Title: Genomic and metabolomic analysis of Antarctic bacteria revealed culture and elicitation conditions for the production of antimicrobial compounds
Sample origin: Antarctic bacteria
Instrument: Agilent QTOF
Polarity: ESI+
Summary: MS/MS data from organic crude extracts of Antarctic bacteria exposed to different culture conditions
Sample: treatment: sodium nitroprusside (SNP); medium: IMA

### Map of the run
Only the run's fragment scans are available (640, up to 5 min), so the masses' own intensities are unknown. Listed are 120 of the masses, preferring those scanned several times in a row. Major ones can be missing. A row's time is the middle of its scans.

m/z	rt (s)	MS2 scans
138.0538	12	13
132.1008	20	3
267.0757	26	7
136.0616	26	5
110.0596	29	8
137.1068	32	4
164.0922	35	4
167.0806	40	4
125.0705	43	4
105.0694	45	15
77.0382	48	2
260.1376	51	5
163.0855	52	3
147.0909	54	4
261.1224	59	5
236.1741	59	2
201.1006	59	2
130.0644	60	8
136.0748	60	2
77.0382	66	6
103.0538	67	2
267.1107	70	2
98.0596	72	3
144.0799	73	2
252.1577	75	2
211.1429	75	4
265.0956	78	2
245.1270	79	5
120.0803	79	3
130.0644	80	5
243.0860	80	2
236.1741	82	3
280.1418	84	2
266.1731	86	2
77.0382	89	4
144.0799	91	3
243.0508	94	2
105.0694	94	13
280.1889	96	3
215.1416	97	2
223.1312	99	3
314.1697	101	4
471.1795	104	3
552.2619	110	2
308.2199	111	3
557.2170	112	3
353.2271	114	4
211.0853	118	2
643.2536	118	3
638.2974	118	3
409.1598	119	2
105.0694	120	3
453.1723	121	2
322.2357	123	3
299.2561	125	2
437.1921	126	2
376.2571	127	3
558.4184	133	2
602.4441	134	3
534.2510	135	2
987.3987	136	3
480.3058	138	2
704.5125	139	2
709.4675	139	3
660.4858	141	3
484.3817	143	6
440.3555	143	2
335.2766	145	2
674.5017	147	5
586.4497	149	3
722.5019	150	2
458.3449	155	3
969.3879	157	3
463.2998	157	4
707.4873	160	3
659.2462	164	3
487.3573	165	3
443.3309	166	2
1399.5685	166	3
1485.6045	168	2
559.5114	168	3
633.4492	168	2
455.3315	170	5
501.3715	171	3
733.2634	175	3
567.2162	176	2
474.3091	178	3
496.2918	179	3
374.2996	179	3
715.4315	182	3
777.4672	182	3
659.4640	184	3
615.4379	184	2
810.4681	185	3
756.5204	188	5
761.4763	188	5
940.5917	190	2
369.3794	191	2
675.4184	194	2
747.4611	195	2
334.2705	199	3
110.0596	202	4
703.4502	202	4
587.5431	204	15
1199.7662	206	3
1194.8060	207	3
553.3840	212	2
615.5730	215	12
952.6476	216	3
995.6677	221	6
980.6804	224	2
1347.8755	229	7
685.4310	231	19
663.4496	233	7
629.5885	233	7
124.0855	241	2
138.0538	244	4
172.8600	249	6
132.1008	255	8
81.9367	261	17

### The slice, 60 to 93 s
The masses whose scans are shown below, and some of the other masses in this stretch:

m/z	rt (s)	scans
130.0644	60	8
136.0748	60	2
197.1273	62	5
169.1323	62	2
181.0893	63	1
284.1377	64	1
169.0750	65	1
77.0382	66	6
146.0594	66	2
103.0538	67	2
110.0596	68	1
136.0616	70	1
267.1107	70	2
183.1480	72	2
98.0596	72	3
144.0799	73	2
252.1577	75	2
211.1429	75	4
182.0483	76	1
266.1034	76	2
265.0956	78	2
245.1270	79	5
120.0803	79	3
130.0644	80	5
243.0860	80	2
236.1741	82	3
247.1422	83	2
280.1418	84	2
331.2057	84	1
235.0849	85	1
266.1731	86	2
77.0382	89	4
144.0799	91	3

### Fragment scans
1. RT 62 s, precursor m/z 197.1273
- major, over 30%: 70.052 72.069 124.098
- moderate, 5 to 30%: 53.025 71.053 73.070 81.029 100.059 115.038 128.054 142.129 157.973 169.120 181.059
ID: Tentative composition C10H17N2O2+. This scan alone may not settle the call. (p = 0.69)

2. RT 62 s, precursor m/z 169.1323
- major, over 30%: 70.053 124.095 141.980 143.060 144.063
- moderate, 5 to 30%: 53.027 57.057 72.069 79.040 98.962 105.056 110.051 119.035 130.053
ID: The ion is C9H17N2O+. This scan alone may not settle the call. Some main peaks are unassigned, so the spectrum may be mixed.

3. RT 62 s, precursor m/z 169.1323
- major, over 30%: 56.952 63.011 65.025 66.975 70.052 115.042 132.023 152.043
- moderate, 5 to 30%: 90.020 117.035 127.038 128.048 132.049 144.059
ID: Tentative composition C9H17N2O+. This scan alone may not settle the call. Some main peaks are unassigned, so the spectrum may be mixed.

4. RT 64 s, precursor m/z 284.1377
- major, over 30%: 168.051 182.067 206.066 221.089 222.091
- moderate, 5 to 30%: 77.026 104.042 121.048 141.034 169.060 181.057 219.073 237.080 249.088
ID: Tentative composition C16H18N3O2+. This scan alone may not settle the call. Some main peaks are unassigned, so the spectrum may be mixed.

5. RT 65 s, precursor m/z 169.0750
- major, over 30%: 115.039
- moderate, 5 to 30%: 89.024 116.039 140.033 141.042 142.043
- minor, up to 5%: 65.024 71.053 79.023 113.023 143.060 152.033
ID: The ion is C11H9N2+. This scan alone may not settle the call.

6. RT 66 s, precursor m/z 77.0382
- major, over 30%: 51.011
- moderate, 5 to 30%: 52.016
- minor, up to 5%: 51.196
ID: Tentative composition C6H5+. Possibly formed in the source. Some main peaks are unassigned, so the spectrum may be mixed.

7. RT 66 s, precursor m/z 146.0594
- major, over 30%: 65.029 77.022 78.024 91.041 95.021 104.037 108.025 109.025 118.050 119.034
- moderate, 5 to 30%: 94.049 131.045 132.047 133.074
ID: Tentative composition C9H8NO+. This scan alone may not settle the call.

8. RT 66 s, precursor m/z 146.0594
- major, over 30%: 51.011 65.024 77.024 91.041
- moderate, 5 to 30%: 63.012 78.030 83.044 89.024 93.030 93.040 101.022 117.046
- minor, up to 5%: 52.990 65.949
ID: Tentative composition C9H8NO+. (p = 0.52)

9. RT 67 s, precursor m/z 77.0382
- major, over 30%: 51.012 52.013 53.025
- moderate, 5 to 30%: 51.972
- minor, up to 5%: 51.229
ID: Tentative composition C6H5+. Some main peaks are unassigned, so the spectrum may be mixed.

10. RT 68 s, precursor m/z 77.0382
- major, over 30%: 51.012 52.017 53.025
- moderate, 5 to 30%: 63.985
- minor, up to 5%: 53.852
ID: Tentative composition C6H5+. Some main peaks are unassigned, so the spectrum may be mixed.

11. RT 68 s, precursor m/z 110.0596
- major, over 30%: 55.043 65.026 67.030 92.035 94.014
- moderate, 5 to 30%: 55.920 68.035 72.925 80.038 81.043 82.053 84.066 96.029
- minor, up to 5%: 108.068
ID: The ion is C6H8NO+. This scan alone may not settle the call.

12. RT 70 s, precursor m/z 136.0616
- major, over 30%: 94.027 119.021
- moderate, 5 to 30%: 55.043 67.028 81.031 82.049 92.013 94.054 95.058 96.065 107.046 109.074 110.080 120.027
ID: Tentative composition C5H6N5+.

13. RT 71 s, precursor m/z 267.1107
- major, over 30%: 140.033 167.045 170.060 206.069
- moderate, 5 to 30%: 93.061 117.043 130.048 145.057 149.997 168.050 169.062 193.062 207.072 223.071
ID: Tentative composition C16H15N2O2+. This scan alone may not settle the call. Some main peaks are unassigned, so the spectrum may be mixed.

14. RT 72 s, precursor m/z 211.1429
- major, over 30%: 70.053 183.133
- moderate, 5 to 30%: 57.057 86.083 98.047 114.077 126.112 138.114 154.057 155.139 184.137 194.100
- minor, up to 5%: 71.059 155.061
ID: Likely formula C11H18N2O2 ([M+H]+, ion C11H19N2O2+). This scan alone may not settle the call. (p = 0.81)

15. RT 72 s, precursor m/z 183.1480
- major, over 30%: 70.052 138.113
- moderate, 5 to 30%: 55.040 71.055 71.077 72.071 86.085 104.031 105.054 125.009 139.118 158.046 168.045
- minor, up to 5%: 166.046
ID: Likely formula C10H18N2O ([M+H]+, ion C10H19N2O+). This scan alone may not settle the call. (p = 0.89)

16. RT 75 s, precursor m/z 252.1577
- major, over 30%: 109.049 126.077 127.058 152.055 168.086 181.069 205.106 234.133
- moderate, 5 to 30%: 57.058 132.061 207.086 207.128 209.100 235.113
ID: The ion is C14H22NO3+. This scan alone may not settle the call. Some main peaks are unassigned, so the spectrum may be mixed.

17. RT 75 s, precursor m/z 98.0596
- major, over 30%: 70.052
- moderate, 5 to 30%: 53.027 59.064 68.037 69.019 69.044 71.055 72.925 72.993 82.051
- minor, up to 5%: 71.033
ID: Tentative composition C5H8NO+. This scan alone may not settle the call.

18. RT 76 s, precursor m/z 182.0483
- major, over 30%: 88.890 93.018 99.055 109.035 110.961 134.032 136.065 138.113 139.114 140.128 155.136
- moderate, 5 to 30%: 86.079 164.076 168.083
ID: The ion is C6H8N5S+. This scan alone may not settle the call.

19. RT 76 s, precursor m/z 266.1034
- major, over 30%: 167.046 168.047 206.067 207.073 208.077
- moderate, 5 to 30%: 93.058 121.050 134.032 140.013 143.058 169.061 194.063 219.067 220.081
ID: Tentative composition C11H16N5OS+. This scan alone may not settle the call.

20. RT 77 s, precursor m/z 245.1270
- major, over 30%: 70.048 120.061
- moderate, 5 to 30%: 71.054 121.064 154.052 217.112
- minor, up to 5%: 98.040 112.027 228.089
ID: The ion is C14H17N2O2+. This scan alone may not settle the call.

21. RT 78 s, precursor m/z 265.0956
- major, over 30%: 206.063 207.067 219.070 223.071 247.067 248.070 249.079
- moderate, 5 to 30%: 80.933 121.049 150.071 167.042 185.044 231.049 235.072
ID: The ion is C16H13N2O2+. This scan alone may not settle the call.

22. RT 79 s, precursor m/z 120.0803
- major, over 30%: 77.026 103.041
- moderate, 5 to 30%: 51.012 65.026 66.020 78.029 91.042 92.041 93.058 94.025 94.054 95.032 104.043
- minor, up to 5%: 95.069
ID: Tentative composition C8H10N+. This scan alone may not settle the call. (p = 0.77)

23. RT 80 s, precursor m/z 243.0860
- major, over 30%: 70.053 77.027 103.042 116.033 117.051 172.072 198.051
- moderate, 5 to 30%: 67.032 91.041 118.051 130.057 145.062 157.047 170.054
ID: Tentatively lumichrome, Cc1cc2nc3[nH]c(=O)[nH]c(=O)c3nc2cc1C (C12H10N4O2, [M+H]+). This scan alone may not settle the call. (p = 0.53).
Possible structures for C12H10N4O2 [M+H]+ (probability):
  lumichrome, Cc1cc2nc3[nH]c(=O)[nH]c(=O)c3nc2cc1C (0.53)
  something else (0.47)

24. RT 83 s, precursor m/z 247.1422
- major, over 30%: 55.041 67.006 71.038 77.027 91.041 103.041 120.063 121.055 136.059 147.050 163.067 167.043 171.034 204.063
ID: Tentative composition C14H19N2O2+. This scan alone may not settle the call. Some main peaks are unassigned, so the spectrum may be mixed.

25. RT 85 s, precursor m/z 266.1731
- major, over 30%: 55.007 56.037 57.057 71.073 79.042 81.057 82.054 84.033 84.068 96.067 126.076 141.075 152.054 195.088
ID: Tentative composition C15H24NO3+. This scan alone may not settle the call. Some main peaks are unassigned, so the spectrum may be mixed.

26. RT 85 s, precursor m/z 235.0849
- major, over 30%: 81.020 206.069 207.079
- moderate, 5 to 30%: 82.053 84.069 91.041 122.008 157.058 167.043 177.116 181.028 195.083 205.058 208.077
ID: The ion is C15H11N2O+. This scan alone may not settle the call.

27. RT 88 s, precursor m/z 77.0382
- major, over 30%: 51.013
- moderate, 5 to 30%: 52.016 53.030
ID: Tentative composition C6H5+.

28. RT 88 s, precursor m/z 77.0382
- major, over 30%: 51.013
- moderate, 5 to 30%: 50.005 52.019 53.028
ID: Tentative composition C6H5+. This scan alone may not settle the call. Some main peaks are unassigned, so the spectrum may be mixed.

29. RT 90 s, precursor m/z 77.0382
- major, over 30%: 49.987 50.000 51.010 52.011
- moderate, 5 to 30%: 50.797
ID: Tentative composition C6H5+. This scan alone may not settle the call.

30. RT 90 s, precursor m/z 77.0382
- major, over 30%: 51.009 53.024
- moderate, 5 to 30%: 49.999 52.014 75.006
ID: Tentative composition C6H5+. This scan alone may not settle the call.

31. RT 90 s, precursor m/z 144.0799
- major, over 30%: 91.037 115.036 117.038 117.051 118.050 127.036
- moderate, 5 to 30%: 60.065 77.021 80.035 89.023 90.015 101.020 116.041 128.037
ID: The ion is C10H10N+. This scan alone may not settle the call. Some main peaks are unassigned, so the spectrum may be mixed.

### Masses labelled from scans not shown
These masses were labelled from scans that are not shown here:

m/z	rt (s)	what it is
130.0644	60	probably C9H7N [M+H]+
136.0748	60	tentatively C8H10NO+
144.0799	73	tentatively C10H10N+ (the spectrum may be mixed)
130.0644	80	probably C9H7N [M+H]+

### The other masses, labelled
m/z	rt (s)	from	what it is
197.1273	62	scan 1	tentatively C10H17N2O2+
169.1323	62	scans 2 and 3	probably C9H17N2O+ (the spectrum may be mixed)
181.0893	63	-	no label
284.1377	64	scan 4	tentatively C16H18N3O2+ (the spectrum may be mixed)
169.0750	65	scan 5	probably C11H9N2+
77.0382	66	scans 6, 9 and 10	tentatively C6H5+ (the spectrum may be mixed)
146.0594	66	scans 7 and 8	tentatively C9H8NO+
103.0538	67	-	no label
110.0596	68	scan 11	probably C6H8NO+
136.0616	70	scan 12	tentatively C5H6N5+
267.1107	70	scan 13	tentatively C16H15N2O2+ (the spectrum may be mixed)
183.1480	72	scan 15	probably C10H18N2O [M+H]+
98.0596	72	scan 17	tentatively C5H8NO+
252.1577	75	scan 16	probably C14H22NO3+ (the spectrum may be mixed)
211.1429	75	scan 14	probably C11H18N2O2 [M+H]+
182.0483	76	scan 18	probably C6H8N5S+
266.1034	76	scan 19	tentatively C11H16N5OS+
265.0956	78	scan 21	probably C16H13N2O2+
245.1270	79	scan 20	probably C14H17N2O2+
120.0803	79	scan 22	tentatively C8H10N+
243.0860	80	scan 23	tentatively lumichrome, C12H10N4O2 [M+H]+
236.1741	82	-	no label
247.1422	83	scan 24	tentatively C14H19N2O2+ (the spectrum may be mixed)
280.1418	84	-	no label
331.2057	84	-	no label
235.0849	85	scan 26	probably C15H11N2O+
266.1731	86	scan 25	tentatively C15H24NO3+ (the spectrum may be mixed)
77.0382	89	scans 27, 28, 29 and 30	tentatively C6H5+
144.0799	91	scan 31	probably C10H10N+ (the spectrum may be mixed)